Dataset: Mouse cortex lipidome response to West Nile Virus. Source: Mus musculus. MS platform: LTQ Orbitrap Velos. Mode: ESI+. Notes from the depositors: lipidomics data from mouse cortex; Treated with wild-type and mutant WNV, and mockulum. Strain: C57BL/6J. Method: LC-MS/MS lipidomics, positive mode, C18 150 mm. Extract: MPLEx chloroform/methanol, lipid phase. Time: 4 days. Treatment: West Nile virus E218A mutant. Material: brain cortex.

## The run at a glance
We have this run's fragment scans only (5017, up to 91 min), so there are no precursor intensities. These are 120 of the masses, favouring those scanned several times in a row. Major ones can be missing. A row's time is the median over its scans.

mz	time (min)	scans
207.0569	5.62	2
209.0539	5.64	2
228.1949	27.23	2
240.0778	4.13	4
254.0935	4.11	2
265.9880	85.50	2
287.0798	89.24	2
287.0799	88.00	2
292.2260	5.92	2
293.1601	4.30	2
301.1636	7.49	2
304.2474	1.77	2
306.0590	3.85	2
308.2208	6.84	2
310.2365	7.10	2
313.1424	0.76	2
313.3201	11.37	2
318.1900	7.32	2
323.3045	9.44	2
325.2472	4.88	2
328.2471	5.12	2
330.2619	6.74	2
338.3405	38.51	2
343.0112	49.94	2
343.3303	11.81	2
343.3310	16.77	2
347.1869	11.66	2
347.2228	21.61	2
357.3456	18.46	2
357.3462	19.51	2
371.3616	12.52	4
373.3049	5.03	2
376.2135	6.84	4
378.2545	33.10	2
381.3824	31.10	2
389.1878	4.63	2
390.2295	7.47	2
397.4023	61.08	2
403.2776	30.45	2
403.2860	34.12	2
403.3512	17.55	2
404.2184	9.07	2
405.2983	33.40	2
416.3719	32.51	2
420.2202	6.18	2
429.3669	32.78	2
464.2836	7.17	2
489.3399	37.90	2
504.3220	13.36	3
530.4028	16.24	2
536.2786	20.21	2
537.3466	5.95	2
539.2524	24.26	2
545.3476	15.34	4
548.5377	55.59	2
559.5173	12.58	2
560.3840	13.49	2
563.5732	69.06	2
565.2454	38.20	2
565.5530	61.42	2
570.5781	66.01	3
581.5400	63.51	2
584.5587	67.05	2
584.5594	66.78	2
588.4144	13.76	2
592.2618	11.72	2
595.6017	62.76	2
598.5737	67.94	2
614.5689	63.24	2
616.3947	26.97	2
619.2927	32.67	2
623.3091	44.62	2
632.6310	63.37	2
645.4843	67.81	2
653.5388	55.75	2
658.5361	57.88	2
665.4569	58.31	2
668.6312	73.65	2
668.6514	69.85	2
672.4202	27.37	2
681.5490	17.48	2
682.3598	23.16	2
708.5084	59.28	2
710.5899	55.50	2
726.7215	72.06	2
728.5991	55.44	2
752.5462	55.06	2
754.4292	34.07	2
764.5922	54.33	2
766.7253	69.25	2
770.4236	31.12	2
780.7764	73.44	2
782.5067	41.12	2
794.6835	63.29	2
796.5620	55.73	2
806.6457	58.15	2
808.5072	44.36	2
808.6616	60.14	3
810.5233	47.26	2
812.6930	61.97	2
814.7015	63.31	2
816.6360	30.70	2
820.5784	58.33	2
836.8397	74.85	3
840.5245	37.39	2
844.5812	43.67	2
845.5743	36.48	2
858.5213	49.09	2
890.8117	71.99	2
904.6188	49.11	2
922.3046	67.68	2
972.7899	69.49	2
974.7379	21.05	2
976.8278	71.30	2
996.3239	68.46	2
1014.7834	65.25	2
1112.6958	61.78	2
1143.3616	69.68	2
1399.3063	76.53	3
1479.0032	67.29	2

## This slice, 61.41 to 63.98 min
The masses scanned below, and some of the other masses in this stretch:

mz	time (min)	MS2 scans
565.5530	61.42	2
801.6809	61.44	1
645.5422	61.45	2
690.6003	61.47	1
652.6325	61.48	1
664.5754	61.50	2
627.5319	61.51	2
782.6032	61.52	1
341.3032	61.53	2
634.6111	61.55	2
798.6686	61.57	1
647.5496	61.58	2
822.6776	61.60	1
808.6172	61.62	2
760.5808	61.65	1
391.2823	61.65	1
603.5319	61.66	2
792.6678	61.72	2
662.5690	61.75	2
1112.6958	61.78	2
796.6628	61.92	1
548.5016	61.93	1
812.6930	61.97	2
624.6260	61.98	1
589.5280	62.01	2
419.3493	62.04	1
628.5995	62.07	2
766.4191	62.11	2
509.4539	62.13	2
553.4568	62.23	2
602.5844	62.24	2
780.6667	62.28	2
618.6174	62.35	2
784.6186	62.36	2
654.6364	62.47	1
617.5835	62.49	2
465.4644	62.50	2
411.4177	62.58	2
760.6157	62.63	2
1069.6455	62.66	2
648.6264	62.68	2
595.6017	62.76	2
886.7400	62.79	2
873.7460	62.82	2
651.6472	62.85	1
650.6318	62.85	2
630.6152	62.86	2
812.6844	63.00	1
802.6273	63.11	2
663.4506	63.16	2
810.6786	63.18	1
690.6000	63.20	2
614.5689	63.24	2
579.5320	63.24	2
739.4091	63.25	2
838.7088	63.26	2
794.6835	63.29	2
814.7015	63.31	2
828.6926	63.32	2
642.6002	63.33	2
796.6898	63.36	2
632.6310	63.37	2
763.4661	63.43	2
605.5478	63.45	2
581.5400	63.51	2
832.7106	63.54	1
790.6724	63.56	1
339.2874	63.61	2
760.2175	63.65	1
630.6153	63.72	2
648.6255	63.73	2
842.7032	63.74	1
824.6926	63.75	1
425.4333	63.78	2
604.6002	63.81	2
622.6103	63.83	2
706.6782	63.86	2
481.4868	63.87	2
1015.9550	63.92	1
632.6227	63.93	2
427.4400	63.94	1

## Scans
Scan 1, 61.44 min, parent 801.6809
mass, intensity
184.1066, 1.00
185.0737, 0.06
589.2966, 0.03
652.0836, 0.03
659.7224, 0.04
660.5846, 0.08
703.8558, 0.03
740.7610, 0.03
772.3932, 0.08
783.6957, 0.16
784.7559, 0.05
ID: Tentative composition C46H94N2O6P+. A better scan would help confirm this. Much of the strong signal is not assigned to this ion.

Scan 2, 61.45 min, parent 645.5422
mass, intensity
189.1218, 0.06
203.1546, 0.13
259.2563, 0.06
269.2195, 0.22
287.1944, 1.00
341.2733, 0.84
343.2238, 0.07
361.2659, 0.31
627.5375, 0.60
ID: Tentative composition C41H73O5+. A better scan would help confirm this. Much of the strong signal is not assigned to this ion.

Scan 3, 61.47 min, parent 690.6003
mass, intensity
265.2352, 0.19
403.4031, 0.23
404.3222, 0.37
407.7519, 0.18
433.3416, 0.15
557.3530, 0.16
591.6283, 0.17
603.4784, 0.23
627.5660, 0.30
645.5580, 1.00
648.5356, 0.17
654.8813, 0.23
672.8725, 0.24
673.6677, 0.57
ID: Tentative composition C43H80NO5+. A better scan would help confirm this.

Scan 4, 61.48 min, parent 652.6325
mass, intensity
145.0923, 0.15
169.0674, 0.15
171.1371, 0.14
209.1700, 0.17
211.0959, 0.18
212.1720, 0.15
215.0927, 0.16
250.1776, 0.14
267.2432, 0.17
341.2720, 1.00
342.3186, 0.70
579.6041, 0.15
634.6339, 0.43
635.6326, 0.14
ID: No annotation.

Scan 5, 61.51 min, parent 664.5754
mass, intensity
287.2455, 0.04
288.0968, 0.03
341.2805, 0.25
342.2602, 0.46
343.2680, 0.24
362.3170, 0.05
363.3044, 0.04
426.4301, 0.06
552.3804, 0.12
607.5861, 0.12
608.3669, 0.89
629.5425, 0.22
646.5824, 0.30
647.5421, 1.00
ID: Ion formula C41H76NO5+; adduct and structure open. What was isolated is the M+2 isotope of that ion.

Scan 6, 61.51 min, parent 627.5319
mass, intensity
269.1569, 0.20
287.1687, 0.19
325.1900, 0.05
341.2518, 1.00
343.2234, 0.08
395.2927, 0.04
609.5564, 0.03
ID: Ion formula C41H71O4+; adduct and structure open. A better scan would help confirm this. Much of the strong signal is not assigned to this ion.

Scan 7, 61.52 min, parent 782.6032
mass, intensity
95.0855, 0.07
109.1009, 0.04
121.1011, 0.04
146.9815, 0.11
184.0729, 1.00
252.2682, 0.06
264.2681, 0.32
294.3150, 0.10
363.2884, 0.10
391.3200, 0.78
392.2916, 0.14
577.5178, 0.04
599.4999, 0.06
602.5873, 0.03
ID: Tentative composition C45H85NO7P+. (p = 0.77).
Fragment ions:
- 95.0855 C7H11+
- 109.1009 C8H13+
- 121.1011 C9H13+
- 184.0729 C5H15NO4P+
- 252.2682 C17H34N+
- 264.2681 C18H34N+
- 294.3150 C20H40N+
- 363.2884 C23H39O3+
- 391.3200 C25H43O3+
- 392.2916 C20H43NO4P+
- 599.4999 C39H67O4+

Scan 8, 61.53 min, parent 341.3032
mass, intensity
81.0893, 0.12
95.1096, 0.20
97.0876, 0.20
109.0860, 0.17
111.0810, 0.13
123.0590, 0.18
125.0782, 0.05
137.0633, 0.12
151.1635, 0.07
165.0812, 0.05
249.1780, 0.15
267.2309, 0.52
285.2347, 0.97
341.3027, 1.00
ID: Ion formula C21H41O3+; adduct and structure open. A better scan would help confirm this. Much of the strong signal is not assigned to this ion.

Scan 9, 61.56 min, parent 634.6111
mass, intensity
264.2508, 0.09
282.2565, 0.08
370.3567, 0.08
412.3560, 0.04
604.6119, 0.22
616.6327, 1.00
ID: Reads as inorganic or metal-containing ion. (p = 0.80)

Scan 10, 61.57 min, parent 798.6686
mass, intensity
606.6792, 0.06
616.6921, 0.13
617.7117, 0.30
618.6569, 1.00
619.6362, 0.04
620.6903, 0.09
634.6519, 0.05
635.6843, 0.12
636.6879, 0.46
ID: Tentative composition C47H90NO8+. What was isolated is the M+2 isotope of that ion.

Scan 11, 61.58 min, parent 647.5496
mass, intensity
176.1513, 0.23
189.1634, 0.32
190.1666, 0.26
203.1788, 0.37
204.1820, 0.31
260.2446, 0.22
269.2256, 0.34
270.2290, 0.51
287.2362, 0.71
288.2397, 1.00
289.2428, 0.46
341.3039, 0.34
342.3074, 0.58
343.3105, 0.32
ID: No confident match or formula.

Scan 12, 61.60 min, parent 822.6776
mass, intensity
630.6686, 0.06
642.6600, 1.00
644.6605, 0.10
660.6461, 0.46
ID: Ion formula C49H92NO8+; adduct and structure open. A better scan would help confirm this.

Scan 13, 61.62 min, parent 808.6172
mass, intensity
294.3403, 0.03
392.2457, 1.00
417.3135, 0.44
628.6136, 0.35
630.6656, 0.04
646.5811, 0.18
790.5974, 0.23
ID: Tentative composition C47H87NO7P+. A better scan would help confirm this. (p = 0.79).
Fragment ions:
- 392.2457 C23H37O3P+•

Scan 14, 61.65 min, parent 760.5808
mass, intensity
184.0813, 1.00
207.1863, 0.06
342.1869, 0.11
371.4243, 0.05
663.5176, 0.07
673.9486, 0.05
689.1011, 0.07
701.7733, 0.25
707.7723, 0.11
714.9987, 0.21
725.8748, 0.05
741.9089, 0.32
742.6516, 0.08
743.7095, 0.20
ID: Tentative composition C42H83NO8P+.

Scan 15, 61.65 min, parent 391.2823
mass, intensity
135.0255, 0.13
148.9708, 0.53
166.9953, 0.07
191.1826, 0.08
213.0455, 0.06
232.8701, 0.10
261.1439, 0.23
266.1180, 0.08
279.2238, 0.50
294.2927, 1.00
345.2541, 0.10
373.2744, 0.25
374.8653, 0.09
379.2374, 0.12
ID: Tentative composition C24H39O4+.

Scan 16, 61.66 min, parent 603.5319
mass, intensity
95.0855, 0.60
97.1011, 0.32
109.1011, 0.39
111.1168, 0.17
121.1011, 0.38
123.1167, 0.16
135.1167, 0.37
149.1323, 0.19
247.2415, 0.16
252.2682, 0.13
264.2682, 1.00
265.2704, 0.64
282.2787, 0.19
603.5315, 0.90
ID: Tentative composition C39H71O4+. A better scan would help confirm this. (p = 0.79).
Fragment ions:
- 95.0855 C7H11+
- 97.1011 C7H13+
- 109.1011 C8H13+
- 111.1168 C8H15+
- 121.1011 C9H13+
- 123.1167 C9H15+
- 135.1167 C10H15+
- 149.1323 C11H17+
- 247.2415 C18H31+
- 603.5315 precursor

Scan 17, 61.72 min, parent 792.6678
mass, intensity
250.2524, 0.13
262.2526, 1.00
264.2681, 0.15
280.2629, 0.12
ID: A weak lead: HexCer 42:2;O2, C48H91NO8, [M+H-H2O]+. (p = 0.61).
Fragment ions:
- 250.2524 C17H32N+
- 262.2526 C18H32N+
- 264.2681 C18H34N+
- 280.2629 C18H34NO+

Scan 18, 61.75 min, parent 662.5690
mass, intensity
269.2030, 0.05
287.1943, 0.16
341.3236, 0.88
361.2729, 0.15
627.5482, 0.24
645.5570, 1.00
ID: Tentative composition C41H76NO5+. A better scan would help confirm this. Much of the strong signal is not assigned to this ion.

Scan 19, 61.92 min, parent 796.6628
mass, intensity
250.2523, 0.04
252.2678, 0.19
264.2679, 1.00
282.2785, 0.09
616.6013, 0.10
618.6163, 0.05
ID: HexCer 18:1;O2/23:1, C47H89NO8, [M+H]+; hexosylceramide by its class-specific fragments.
Fragment ions:
- 252.2678 C17H34N+
- 264.2679 C18H34N+
- 282.2785 C18H36NO+
- 616.6013 C41H78NO2+ loss of C6H12O6
- 618.6163 C41H80NO2+ loss of C6H10O6

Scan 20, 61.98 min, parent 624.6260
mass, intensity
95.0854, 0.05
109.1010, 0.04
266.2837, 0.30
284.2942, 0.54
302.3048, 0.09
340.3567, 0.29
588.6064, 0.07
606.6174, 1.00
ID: C40H82NO3+; most likely C40H81NO3 as [M+H]+. No structure assigned. (p = 1.00). Class: Sphingolipids.
Fragment ions:
- 95.0854 C7H11+
- 109.1010 C8H13+
- 266.2837 C18H36N+
- 284.2942 C18H38NO+
- 302.3048 C18H40NO2+
- 340.3567 C22H46NO+
- 588.6064 C40H78NO+ loss of 2 H2O
- 606.6174 C40H80NO2+ loss of H2O

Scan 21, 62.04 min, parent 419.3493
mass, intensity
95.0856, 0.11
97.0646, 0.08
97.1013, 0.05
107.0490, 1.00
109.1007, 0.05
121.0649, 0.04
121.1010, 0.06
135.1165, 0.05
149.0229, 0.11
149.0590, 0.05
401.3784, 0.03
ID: C27H47O3+; most likely C27H46O3 as [M+H]+. No structure assigned. (p = 0.97).
Candidates for C27H46O3 [M+H]+, with the chance of each:
- octadecyl 3-(4-hydroxyphenyl)propanoate, CCCCCCCCCCCCCCCCCCOC(=O)CCc1ccc(O)cc1 33%
- 21-(4-hydroxyphenyl)henicosanoic acid, O=C(O)CCCCCCCCCCCCCCCCCCCCc1ccc(O)cc1 3%
- 3-(4-octadecoxyphenyl)propanoic acid, CCCCCCCCCCCCCCCCCCOc1ccc(CCC(=O)O)cc1 3%
- not listed 61%
Fragment ions:
- 95.0856 C7H11+
- 97.0646 C6H9O+
- 97.1013 C7H13+
- 107.0490 C7H7O+
- 109.1007 C8H13+
- 121.1010 C9H13+
- 135.1165 C10H15+
- 149.0590 C9H9O2+

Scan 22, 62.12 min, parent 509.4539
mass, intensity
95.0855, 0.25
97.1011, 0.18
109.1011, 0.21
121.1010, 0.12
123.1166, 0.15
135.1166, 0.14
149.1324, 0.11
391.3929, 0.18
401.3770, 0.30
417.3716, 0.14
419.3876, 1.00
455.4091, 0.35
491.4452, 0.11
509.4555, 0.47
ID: Ion formula C32H61O4+; adduct and structure open. (p = 0.92).
Fragment ions:
- 95.0855 C7H11+
- 97.1011 C7H13+
- 109.1011 C8H13+
- 121.1010 C9H13+
- 123.1166 C9H15+
- 135.1166 C10H15+
- 149.1324 C11H17+
- 391.3929 C27H51O+ loss of C5H10O3
- 419.3876 C28H51O2+ loss of C4H10O2
- 455.4091 C28H55O4+ loss of C4H6
- 491.4452 C32H59O3+ loss of H2O
- 509.4555 precursor

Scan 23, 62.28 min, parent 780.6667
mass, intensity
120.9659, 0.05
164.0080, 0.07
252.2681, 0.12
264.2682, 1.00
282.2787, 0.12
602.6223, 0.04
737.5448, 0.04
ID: C47H90NO7+; most likely C47H91NO8 as [M+H-H2O]+. No structure assigned. (p = 0.97). Class: Sphingolipids.
Fragment ions:
- 252.2681 C17H34N+
- 264.2682 C18H34N+
- 282.2787 C18H36NO+

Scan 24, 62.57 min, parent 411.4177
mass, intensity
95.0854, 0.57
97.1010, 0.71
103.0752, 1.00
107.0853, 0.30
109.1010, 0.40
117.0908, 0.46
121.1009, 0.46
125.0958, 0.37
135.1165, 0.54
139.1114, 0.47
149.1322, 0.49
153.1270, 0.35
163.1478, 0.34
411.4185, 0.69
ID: C27H55O2+; most likely C27H54O2 as [M+H]+. No structure assigned. (p = 0.91).
Candidates for C27H54O2 [M+H]+, with the chance of each:
- Methyl hexacosanoate, CCCCCCCCCCCCCCCCCCCCCCCCCC(=O)OC 33%
- 3-methylbutyl docosanoate, CCCCCCCCCCCCCCCCCCCCCC(=O)OCCC(C)C 3%
- not listed 64%
Fragment ions:
- 95.0854 C7H11+
- 97.1010 C7H13+
- 103.0752 C5H11O2+
- 107.0853 C8H11+
- 109.1010 C8H13+
- 117.0908 C6H13O2+
- 121.1009 C9H13+
- 125.0958 C8H13O+
- 135.1165 C10H15+
- 139.1114 C9H15O+
- 149.1322 C11H17+
- 153.1270 C10H17O+
- 163.1478 C12H19+
- 411.4185 precursor

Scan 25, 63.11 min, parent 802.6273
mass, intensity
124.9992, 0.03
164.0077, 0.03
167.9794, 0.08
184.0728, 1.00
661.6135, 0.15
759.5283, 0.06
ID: Ion formula C45H89NO8P+; adduct and structure open. (p = 0.99). Class: Glycerophospholipids.
Fragment ions:
- 184.0728 C5H15NO4P+
- 661.6135 C43H81O4+ loss of C2H8NO4P

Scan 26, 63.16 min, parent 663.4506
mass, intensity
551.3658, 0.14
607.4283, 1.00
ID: [M+H]+ of C42H63O4P, probably Tris(2,4-di-tert-butylphenyl)phosphate, CC(C)(C)c1ccc(OP(=O)(Oc2ccc(C(C)(C)C)cc2C(C)(C)C)Oc2ccc(C(C)(C)C)cc2C(C)(C)C)c(C(C)(C)C)c1. A better scan would help confirm this. (p = 0.74).
Candidates for C42H63O4P [M+H]+, with the chance of each:
- Tris(2,4-di-tert-butylphenyl)phosphate, CC(C)(C)c1ccc(OP(=O)(Oc2ccc(C(C)(C)C)cc2C(C)(C)C)Oc2ccc(C(C)(C)C)cc2C(C)(C)C)c(C(C)(C)C)c1 74%
- tris(3,5-ditert-butylphenyl) phosphate, CC(C)(C)c1cc(OP(=O)(Oc2cc(C(C)(C)C)cc(C(C)(C)C)c2)Oc2cc(C(C)(C)C)cc(C(C)(C)C)c2)cc(C(C)(C)C)c1 4%
- not listed 22%
Fragment ions:
- 551.3658 C35H52O3P+ loss of C7H12O
- 607.4283 C39H60O3P+ loss of C3H4O

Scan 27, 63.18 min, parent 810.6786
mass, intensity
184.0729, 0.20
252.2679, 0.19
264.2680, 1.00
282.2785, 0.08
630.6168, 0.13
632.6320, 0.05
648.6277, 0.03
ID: HexCer 18:1;O2/24:1, C48H91NO8, [M+H]+; hexosylceramide by its class-specific fragments.
Fragment ions:
- 252.2679 C17H34N+
- 264.2680 C18H34N+
- 282.2785 C18H36NO+
- 630.6168 C42H80NO2+ loss of C6H12O6
- 632.6320 C42H82NO2+ loss of C6H10O6

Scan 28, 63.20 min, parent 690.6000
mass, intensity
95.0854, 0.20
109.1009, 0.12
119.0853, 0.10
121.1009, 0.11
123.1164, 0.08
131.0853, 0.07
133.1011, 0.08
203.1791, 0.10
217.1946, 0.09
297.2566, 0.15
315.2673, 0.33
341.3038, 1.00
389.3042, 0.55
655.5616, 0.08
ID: Level 3: DG 18:0_22:4 | C43H76O5 | [M+NH4]+.
Fragment ions:
- 95.0854 C7H11+
- 109.1009 C8H13+
- 119.0853 C9H11+
- 121.1009 C9H13+
- 123.1164 C9H15+
- 131.0853 C10H11+
- 133.1011 C10H13+
- 203.1791 C15H23+
- 217.1946 C16H25+
- 297.2566 C22H33+
- 315.2673 C22H35O+
- 341.3038 C21H41O3+
- 389.3042 C25H41O3+
- 655.5616 C43H75O4+ loss of H2O + NH3

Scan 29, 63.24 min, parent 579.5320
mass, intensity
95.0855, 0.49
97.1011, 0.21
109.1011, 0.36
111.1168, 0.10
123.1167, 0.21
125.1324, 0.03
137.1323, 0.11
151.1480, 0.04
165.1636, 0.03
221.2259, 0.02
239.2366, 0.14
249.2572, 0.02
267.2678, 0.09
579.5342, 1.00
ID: Ion formula C37H71O4+; adduct and structure open. (p = 1.00). Class: Glycerolipids.
Fragment ions:
- 95.0855 C7H11+
- 97.1011 C7H13+
- 109.1011 C8H13+
- 111.1168 C8H15+
- 123.1167 C9H15+
- 125.1324 C9H17+
- 137.1323 C10H17+
- 151.1480 C11H19+
- 165.1636 C12H21+
- 221.2259 C16H29+
- 239.2366 C16H31O+
- 249.2572 C18H33+
- 267.2678 C18H35O+
- 579.5342 precursor

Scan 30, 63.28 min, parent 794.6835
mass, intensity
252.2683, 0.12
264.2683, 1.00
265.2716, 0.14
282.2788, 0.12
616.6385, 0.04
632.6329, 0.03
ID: C48H92NO7+; most likely C48H93NO8 as [M+H-H2O]+. No structure assigned. (p = 0.99).
Fragment ions:
- 252.2683 C17H34N+
- 264.2683 C18H34N+
- 282.2788 C18H36NO+
- 616.6385 C42H82NO+ loss of C6H10O6

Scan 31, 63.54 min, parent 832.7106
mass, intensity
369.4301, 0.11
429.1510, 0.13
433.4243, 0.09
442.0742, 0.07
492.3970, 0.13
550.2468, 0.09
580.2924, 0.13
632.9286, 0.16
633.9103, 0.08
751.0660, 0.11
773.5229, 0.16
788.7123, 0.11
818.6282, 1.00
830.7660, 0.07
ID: Tentative composition C48H96NO9+. What was isolated is the M+2 isotope of that ion.

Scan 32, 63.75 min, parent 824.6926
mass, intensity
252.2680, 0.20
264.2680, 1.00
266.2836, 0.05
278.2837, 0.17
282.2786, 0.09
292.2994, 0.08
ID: hexosylceramide; HexCer 18:1;O2/25:1; C49H93NO8; [M+H]+. Double-bond positions are not determined.
Fragment ions:
- 252.2680 C17H34N+
- 264.2680 C18H34N+
- 266.2836 C18H36N+
- 278.2837 C19H36N+
- 282.2786 C18H36NO+
- 292.2994 C20H38N+

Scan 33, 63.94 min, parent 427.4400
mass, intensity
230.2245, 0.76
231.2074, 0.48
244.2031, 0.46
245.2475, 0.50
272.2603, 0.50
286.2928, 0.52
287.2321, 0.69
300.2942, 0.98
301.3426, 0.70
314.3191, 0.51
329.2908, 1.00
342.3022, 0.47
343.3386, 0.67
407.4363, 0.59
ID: Losses from the precursor: HF to 407.4363.

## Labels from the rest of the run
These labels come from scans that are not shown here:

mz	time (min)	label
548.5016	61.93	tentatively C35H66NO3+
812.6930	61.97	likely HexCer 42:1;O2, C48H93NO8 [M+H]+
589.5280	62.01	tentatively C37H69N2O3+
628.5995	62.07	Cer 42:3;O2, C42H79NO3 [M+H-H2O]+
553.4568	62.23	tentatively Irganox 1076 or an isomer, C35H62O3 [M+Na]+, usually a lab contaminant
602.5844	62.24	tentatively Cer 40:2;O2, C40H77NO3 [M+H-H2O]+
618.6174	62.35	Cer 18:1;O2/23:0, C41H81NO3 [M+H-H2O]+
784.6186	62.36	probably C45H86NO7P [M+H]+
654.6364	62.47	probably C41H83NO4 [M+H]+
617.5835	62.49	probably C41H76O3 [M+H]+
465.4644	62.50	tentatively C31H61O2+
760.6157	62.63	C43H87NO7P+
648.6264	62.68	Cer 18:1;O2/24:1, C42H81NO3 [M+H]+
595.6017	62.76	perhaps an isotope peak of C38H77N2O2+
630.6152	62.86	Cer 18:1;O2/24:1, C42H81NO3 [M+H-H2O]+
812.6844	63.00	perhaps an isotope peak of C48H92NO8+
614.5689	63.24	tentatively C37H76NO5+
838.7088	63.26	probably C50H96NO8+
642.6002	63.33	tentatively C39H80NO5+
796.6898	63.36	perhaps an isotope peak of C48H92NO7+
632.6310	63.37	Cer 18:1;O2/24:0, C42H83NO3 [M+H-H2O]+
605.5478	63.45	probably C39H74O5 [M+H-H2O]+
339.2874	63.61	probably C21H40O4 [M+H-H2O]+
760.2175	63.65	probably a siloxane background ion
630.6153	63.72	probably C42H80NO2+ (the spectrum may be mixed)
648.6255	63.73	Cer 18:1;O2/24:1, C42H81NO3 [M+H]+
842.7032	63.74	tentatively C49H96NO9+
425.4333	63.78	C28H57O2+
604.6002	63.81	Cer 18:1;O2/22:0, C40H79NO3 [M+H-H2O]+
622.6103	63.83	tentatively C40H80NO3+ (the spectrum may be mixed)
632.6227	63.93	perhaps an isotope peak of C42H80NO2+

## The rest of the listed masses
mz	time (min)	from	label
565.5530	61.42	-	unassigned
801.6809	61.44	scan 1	tentatively C46H94N2O6P+ (the spectrum may be mixed)
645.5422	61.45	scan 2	tentatively C41H73O5+ (the spectrum may be mixed)
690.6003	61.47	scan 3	tentatively C43H80NO5+
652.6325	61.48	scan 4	unassigned
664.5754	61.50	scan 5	perhaps an isotope peak of C41H76NO5+
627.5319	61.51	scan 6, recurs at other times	probably C41H71O4+ (the spectrum may be mixed) (perhaps background, or a peak's tail)
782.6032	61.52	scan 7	tentatively C45H85NO7P+
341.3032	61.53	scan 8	probably C21H41O3+ (the spectrum may be mixed)
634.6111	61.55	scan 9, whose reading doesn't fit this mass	unassigned
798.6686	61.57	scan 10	perhaps an isotope peak of C47H90NO8+
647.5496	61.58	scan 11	unassigned
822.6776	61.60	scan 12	probably C49H92NO8+
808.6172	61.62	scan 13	tentatively C47H87NO7P+
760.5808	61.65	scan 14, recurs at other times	tentatively C42H83NO8P+ (perhaps background, or a peak's tail)
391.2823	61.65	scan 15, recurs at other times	tentatively C24H39O4+ (perhaps background, or a peak's tail)
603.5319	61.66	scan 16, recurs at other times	tentatively C39H71O4+ (perhaps background, or a peak's tail)
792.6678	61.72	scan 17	tentatively HexCer 42:2;O2, C48H91NO8 [M+H-H2O]+
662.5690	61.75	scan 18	tentatively C41H76NO5+ (the spectrum may be mixed)
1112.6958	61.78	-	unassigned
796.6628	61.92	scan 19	HexCer 18:1;O2/23:1, C47H89NO8 [M+H]+
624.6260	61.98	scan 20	probably C40H81NO3 [M+H]+
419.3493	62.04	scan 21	probably C27H46O3 [M+H]+
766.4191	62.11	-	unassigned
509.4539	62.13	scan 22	C32H61O4+
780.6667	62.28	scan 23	probably C47H91NO8 [M+H-H2O]+
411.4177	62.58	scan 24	probably C27H54O2 [M+H]+
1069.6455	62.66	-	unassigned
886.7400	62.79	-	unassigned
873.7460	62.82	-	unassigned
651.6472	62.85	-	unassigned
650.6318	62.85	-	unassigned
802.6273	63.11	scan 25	C45H89NO8P+
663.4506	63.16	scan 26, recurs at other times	likely Tris(2,4-di-tert-butylphenyl)phosphate, C42H63O4P [M+H]+, usually a lab contaminant (perhaps background, or a peak's tail)
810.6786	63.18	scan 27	HexCer 18:1;O2/24:1, C48H91NO8 [M+H]+
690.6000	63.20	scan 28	DG 18:0_22:4, C43H76O5 [M+NH4]+
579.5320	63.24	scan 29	C37H71O4+
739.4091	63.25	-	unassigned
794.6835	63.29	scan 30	probably C48H93NO8 [M+H-H2O]+
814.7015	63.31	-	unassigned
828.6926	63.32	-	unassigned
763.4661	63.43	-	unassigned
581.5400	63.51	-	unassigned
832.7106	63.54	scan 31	perhaps an isotope peak of C48H96NO9+
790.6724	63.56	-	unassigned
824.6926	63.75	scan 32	HexCer 18:1;O2/25:1, C49H93NO8 [M+H]+
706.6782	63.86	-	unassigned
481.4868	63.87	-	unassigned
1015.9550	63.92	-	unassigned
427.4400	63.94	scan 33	unassigned